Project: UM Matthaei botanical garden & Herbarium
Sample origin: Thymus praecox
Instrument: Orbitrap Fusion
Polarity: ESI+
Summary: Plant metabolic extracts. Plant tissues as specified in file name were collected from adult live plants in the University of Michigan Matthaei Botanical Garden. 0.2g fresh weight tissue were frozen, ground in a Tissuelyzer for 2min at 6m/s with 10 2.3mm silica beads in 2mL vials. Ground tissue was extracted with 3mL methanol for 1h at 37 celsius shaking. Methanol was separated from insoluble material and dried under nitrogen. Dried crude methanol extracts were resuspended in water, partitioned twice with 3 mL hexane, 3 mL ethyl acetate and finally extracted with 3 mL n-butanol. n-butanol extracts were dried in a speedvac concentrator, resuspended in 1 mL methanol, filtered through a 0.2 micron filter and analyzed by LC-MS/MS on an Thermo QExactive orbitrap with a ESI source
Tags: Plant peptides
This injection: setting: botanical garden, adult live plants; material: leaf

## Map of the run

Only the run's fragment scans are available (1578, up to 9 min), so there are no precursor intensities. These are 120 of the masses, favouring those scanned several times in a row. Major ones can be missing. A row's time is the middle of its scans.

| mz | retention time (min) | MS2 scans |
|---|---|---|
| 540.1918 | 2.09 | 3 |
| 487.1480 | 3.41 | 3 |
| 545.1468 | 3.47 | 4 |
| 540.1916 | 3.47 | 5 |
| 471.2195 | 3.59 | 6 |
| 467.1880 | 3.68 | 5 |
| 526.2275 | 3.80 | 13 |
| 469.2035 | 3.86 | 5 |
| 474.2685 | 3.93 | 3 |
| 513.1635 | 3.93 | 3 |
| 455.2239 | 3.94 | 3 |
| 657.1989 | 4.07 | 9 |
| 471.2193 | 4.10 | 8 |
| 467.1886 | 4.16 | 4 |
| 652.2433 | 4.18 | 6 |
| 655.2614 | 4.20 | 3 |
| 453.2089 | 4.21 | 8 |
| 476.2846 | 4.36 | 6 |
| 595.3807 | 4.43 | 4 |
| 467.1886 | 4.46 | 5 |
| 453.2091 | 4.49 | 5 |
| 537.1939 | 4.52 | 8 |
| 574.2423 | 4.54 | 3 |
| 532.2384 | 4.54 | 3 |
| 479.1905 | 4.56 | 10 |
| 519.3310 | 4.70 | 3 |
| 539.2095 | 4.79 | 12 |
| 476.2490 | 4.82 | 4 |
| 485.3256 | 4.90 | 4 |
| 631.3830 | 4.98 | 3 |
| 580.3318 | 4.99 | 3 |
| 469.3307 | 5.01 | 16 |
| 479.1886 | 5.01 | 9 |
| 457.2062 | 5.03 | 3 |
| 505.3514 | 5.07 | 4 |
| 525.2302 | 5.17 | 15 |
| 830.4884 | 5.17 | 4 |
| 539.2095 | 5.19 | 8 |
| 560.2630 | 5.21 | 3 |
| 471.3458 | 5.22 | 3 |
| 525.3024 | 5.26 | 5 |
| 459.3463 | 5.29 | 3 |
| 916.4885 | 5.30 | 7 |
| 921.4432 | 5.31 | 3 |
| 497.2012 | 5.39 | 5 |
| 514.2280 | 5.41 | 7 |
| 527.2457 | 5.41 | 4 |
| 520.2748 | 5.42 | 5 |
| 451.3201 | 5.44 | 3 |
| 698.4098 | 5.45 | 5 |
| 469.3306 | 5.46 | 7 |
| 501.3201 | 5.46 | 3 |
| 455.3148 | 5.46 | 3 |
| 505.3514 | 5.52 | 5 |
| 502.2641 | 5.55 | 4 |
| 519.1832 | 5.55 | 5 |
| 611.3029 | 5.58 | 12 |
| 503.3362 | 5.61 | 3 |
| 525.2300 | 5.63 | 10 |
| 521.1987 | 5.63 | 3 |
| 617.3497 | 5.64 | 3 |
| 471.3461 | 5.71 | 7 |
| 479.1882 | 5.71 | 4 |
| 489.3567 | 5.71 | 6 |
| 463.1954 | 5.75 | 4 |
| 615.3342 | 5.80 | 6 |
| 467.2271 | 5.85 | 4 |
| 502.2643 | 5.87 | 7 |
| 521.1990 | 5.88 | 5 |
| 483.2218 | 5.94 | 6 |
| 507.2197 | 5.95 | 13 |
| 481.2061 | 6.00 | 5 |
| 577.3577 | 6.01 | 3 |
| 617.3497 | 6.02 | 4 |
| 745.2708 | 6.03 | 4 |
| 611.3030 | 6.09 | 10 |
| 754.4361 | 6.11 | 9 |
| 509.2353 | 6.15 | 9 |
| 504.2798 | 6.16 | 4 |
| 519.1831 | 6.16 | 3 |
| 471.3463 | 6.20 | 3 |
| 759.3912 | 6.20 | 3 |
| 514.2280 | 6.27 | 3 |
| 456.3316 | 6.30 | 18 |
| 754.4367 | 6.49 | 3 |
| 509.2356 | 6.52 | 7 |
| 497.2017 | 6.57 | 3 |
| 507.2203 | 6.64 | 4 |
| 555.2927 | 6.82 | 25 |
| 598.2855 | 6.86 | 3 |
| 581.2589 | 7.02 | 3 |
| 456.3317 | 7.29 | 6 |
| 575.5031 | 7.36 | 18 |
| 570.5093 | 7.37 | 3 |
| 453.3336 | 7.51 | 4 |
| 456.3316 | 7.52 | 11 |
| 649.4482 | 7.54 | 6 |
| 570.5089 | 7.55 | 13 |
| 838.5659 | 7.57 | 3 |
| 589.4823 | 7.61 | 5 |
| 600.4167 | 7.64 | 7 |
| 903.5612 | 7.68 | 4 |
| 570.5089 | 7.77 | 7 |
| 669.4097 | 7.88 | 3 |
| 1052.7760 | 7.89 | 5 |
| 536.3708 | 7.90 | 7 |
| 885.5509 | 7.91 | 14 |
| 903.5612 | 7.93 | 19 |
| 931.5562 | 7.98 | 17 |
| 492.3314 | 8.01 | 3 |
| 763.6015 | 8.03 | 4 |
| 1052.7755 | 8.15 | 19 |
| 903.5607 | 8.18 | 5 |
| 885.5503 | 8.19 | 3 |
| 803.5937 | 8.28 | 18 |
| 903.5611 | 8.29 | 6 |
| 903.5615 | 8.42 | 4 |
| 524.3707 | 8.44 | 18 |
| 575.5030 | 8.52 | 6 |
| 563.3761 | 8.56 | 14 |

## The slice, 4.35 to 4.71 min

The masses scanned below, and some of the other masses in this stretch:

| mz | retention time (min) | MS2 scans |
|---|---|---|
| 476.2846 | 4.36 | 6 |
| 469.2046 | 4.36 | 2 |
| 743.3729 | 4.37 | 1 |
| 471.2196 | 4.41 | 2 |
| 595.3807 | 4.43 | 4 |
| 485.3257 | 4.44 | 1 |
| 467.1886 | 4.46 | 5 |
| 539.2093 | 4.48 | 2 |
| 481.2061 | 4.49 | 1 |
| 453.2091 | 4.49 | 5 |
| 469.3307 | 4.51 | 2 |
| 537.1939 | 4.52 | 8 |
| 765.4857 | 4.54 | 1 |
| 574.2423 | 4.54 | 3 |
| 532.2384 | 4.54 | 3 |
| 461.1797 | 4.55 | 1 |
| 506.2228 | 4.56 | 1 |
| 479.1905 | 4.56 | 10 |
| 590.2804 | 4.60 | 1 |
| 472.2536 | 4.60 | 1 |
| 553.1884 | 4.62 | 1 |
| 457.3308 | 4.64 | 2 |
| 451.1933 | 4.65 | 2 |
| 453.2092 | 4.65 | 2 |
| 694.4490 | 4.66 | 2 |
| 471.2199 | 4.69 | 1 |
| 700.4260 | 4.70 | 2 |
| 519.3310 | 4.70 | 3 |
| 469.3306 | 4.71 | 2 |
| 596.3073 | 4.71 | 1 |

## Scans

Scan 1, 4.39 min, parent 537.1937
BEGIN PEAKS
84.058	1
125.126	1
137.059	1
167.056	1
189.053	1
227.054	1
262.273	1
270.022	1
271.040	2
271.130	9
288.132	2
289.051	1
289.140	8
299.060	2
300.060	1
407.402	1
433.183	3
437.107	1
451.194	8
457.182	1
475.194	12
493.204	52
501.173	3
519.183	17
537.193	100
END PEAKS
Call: C24H34NaO12+; most likely C24H34O12 as [M+Na]+. No structure assigned.
Peak assignments:
  271.130 = C15H20NaO3+
  433.183 = C21H30NaO8+
  451.194 = C21H32NaO9+
  475.194 = C23H32NaO9+
  493.204 = C23H34NaO10+
  519.183 = C24H32NaO11+
  537.193 = C24H34NaO12+ precursor

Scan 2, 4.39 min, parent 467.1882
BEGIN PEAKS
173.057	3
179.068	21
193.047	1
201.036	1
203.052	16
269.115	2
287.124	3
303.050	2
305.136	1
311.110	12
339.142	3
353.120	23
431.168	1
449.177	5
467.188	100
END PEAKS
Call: Ion formula probably C21H32NaO10+.
Peak assignments:
  173.057 = C9H10NaO2+
  179.068 = C8H12NaO3+
  193.047 = C8H10NaO4+
  203.052 = C6H12NaO6+
  269.115 = C15H18NaO3+
  305.136 = C15H22NaO5+
  311.110 = C13H20NaO7+
  339.142 = C15H24NaO7+
  467.188 = C21H32NaO10+ precursor

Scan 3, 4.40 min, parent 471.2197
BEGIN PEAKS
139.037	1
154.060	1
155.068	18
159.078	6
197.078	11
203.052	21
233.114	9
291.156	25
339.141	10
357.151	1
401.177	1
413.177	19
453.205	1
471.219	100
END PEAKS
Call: C21H36NaO10+; most likely C21H36O10 as [M+Na]+. No structure assigned.
Peak assignments:
  155.068 = C6H12NaO3+
  159.078 = C9H12NaO+
  197.078 = C8H14NaO4+
  203.052 = C6H12NaO6+
  339.141 = C15H24NaO7+
  471.219 = C21H36NaO10+ precursor

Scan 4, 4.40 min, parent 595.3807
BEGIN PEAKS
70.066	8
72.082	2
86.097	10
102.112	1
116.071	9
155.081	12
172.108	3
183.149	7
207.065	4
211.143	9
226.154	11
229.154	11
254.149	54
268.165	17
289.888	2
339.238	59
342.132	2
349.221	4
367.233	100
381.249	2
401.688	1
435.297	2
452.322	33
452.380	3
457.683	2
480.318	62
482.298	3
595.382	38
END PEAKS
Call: C29H51N6O7+; most likely C29H50N6O7 as [M+H]+. No structure assigned.
Peak assignments:
  70.066 = C4H8N+
  86.097 = C5H12N+
  116.071 = C5H10NO2+
  155.081 = C7H11N2O2+
  183.149 = C10H19N2O+
  226.154 = C9H18N6O+•
  254.149 = C10H18N6O2+•
  268.165 = C11H20N6O2+•
  339.238 = C16H35O7+
  480.318 = C24H42N5O5+
  595.382 = C29H51N6O7+ precursor

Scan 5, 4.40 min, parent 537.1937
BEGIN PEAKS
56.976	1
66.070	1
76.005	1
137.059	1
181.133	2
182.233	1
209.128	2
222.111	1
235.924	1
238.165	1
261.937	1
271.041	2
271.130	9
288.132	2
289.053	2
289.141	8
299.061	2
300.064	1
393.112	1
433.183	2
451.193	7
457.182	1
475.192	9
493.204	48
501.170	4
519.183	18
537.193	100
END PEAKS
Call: C24H34NaO12+; most likely C24H34O12 as [M+Na]+. No structure assigned.
Peak assignments:
  271.130 = C15H20NaO3+
  289.053 = C9H14NaO9+
  289.141 = C15H22NaO4+
  433.183 = C21H30NaO8+
  493.204 = C23H34NaO10+
  519.183 = C24H32NaO11+
  537.193 = C24H34NaO12+ precursor

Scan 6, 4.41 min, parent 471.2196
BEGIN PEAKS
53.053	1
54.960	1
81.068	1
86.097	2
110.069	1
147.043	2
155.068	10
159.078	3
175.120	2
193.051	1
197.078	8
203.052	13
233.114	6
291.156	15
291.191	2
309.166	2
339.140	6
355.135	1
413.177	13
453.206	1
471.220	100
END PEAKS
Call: Precursor loses C6H12O6 to 291.156. Low-mass fragments fit 86.097 C5H12N+.

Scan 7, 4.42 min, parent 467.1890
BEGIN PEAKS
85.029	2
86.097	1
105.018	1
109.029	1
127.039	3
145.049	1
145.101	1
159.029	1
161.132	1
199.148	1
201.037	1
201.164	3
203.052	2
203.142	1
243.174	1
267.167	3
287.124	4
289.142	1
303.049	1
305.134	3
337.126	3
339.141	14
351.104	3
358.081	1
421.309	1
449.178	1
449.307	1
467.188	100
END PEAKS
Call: Ion formula probably C21H32NaO10+.

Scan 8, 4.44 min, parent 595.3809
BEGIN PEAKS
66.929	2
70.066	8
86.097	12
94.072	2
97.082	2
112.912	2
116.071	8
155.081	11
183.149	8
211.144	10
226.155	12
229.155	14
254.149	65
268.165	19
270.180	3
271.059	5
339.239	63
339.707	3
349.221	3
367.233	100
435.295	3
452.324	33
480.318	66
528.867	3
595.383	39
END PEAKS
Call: C29H51N6O7+; most likely C29H50N6O7 as [M+H]+. No structure assigned.
Peak assignments:
  70.066 = C4H8N+
  86.097 = C5H12N+
  116.071 = C5H10NO2+
  155.081 = C7H11N2O2+
  183.149 = C10H19N2O+
  211.144 = C11H19N2O2+
  226.155 = C9H18N6O+•
  229.155 = C11H21N2O3+
  254.149 = C10H18N6O2+•
  268.165 = C11H20N6O2+•
  367.233 = C18H31N4O4+
  452.324 = C23H42N5O4+
  480.318 = C24H42N5O5+
  595.383 = C29H51N6O7+ precursor

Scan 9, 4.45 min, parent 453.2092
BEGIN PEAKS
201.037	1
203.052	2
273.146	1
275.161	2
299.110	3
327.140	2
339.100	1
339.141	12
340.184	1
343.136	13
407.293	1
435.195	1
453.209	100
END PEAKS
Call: The ion is C21H34NaO9+. A better scan would help confirm this.

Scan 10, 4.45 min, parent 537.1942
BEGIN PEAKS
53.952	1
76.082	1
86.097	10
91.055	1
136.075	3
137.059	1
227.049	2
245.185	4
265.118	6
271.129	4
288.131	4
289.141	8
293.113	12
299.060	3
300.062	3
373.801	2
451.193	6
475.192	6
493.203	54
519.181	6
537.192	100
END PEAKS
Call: The ion is best explained as C21H24F3N10O4+.
Peak assignments:
  86.097 = C5H12N+
  288.131 = C16H16F2N3+
  451.193 = C18H22F3N10O+
  475.192 = C20H22F3N10O+
  493.203 = C20H24F3N10O2+
  537.192 = C21H24F3N10O4+ precursor

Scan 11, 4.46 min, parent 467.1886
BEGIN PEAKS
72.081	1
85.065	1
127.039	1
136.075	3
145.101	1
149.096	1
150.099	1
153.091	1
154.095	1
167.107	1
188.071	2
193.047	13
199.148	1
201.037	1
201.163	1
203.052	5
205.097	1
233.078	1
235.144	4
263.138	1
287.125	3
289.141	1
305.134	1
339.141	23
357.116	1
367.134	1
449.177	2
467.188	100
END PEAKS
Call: Ion formula probably C21H32NaO10+. A better scan would help confirm this.

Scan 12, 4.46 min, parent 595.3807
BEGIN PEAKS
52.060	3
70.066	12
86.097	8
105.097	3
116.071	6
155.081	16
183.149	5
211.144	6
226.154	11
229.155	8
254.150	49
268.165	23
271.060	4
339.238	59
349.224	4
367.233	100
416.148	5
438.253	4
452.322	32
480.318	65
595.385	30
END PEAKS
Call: C29H51N6O7+; most likely C29H50N6O7 as [M+H]+. No structure assigned.
Peak assignments:
  70.066 = C4H8N+
  86.097 = C5H12N+
  116.071 = C5H10NO2+
  155.081 = C7H11N2O2+
  183.149 = C10H19N2O+
  211.144 = C11H19N2O2+
  226.154 = C9H18N6O+•
  229.155 = C11H21N2O3+
  268.165 = C13H22N3O3+
  271.060 = C15H11O5+
  339.238 = C16H35O7+
  480.318 = C24H42N5O5+
  595.385 = C29H51N6O7+ precursor

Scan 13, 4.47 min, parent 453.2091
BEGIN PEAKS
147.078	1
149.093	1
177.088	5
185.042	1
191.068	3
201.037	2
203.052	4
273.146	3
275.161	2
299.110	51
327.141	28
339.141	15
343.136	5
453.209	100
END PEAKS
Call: C21H34NaO9+; most likely C21H34O9 as [M+Na]+. No structure assigned.

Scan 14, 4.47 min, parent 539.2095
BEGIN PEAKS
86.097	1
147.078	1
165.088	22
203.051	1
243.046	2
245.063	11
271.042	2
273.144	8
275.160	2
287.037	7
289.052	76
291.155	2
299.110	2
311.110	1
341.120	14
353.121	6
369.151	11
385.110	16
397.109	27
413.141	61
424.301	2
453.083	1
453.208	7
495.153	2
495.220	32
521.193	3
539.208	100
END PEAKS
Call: Ion formula probably C24H36NaO12+.

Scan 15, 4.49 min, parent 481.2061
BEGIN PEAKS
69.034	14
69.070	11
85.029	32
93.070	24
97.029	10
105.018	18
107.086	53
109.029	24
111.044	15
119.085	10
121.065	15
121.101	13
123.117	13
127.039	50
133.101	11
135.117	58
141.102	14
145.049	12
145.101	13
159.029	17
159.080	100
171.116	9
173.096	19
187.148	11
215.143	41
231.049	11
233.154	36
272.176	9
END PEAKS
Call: Low-mass fragments fit 145.101 C11H13+, 135.117 C10H15+, 133.101 C10H13+, 123.117 C9H15+, 121.101 C9H13+, 121.065 C8H9O+, 119.085 C9H11+, 111.044 C6H7O2+, 109.029 C6H5O2+, 107.086 C8H11+, 105.018 C3H5O4+, 97.029 C5H5O2+, 93.070 C7H9+, 85.029 C4H5O2+, 69.070 C5H9+, 69.034 C4H5O+.

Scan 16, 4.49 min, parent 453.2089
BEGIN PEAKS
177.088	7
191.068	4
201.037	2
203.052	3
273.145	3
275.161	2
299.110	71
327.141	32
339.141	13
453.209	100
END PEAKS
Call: C21H34NaO9+; most likely C21H34O9 as [M+Na]+. No structure assigned.

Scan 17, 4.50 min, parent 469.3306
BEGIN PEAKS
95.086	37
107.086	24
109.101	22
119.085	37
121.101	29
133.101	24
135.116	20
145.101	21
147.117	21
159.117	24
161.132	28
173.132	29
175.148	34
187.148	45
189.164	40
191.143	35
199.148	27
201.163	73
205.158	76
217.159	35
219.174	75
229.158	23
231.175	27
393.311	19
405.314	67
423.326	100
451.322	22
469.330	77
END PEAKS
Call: The ion is C30H45O4+. Likely class: Prenol lipids.
Peak assignments:
  95.086 = C7H11+
  107.086 = C8H11+
  109.101 = C8H13+
  119.085 = C9H11+
  121.101 = C9H13+
  133.101 = C10H13+
  135.116 = C10H15+
  145.101 = C11H13+
  147.117 = C11H15+
  159.117 = C12H15+
  161.132 = C12H17+
  173.132 = C13H17+
  175.148 = C13H19+
  187.148 = C14H19+
  189.164 = C14H21+
  191.143 = C13H19O+
  199.148 = C15H19+
  201.163 = C15H21+
  205.158 = C14H21O+
  217.159 = C15H21O+
  231.175 = C16H23O+
  423.326 = C29H43O2+
  451.322 = C30H43O3+
  469.330 = C30H45O4+ precursor

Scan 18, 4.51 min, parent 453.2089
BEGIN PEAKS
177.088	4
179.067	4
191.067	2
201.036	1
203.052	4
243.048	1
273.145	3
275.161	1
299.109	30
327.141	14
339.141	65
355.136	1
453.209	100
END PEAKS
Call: C21H34NaO9+; most likely C21H34O9 as [M+Na]+. No structure assigned.

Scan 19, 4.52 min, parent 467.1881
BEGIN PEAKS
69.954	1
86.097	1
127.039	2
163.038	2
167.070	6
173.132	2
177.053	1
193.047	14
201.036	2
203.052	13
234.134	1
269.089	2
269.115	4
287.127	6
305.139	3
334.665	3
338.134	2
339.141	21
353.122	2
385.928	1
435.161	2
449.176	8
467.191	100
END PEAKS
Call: Ion formula probably C21H32NaO10+.
Peak assignments:
  127.039 = C6H7O3+
  163.038 = C9H7O3+
  167.070 = C9H11O3+
  177.053 = C8H10NaO3+
  193.047 = C8H10NaO4+
  203.052 = C6H12NaO6+
  269.115 = C15H18NaO3+
  287.127 = C15H20NaO4+
  305.139 = C17H21O5+
  339.141 = C15H24NaO7+
  353.122 = C15H22NaO8+
  467.191 = C21H32NaO10+ precursor

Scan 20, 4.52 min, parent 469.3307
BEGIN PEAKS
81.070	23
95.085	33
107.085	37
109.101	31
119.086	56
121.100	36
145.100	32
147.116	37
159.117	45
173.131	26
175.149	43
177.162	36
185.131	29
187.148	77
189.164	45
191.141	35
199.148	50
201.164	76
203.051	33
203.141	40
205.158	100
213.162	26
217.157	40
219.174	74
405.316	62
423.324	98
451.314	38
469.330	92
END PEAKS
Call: The ion is C30H45O4+.

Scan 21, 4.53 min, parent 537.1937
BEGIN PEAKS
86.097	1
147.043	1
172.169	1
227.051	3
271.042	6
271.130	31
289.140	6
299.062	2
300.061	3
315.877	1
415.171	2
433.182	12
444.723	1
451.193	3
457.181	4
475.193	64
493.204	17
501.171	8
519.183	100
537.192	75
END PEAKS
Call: Formula candidates: C21H33N2O14+, score 0.45.

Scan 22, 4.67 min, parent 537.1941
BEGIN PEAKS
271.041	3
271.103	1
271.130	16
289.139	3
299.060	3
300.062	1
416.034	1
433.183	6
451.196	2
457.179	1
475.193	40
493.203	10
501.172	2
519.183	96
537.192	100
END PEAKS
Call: Precursor ion composition C21H24F3N10O4+; no structure assigned.
Peak assignments:
  475.193 = C20H22F3N10O+
  493.203 = C20H24F3N10O2+
  519.183 = C21H22F3N10O3+
  537.192 = C21H24F3N10O4+ precursor

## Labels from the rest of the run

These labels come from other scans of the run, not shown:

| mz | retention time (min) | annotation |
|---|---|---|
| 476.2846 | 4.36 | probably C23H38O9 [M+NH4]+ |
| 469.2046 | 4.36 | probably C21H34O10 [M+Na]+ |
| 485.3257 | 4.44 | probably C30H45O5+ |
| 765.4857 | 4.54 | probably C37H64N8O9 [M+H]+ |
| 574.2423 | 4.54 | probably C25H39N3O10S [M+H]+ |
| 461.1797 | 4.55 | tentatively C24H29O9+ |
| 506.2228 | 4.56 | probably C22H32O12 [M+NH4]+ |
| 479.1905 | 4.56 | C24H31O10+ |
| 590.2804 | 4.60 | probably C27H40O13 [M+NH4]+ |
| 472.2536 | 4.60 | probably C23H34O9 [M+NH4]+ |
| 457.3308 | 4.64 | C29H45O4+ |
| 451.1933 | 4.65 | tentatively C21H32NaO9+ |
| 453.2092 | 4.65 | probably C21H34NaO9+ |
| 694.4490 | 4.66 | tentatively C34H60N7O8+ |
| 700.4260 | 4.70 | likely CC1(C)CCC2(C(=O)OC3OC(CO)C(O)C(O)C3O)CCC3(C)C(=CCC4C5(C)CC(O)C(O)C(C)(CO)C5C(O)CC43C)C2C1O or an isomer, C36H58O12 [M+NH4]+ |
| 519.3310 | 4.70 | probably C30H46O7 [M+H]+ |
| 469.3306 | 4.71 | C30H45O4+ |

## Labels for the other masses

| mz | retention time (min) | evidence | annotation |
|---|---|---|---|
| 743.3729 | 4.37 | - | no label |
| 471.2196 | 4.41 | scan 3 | probably C21H36O10 [M+Na]+ |
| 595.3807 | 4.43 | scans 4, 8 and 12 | probably C29H50N6O7 [M+H]+ |
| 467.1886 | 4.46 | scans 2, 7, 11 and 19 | tentatively C21H32NaO10+ |
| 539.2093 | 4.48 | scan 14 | tentatively C24H36NaO12+ |
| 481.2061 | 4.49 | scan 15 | no label |
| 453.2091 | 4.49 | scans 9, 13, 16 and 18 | probably C21H34O9 [M+Na]+ |
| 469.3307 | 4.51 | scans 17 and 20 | C30H45O4+ |
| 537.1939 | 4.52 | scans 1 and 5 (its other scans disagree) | probably C24H34O12 [M+Na]+ |
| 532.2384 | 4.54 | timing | probably [M+NH4]+ of the molecule that gives 537.1939 (C24H34O12) |
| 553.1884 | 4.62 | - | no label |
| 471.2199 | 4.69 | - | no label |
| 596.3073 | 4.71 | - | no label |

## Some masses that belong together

- At 4.52 min, 2 masses probably come from one molecule, C24H34O12: 537.1939 [M+Na]+ and 532.2384 [M+NH4]+.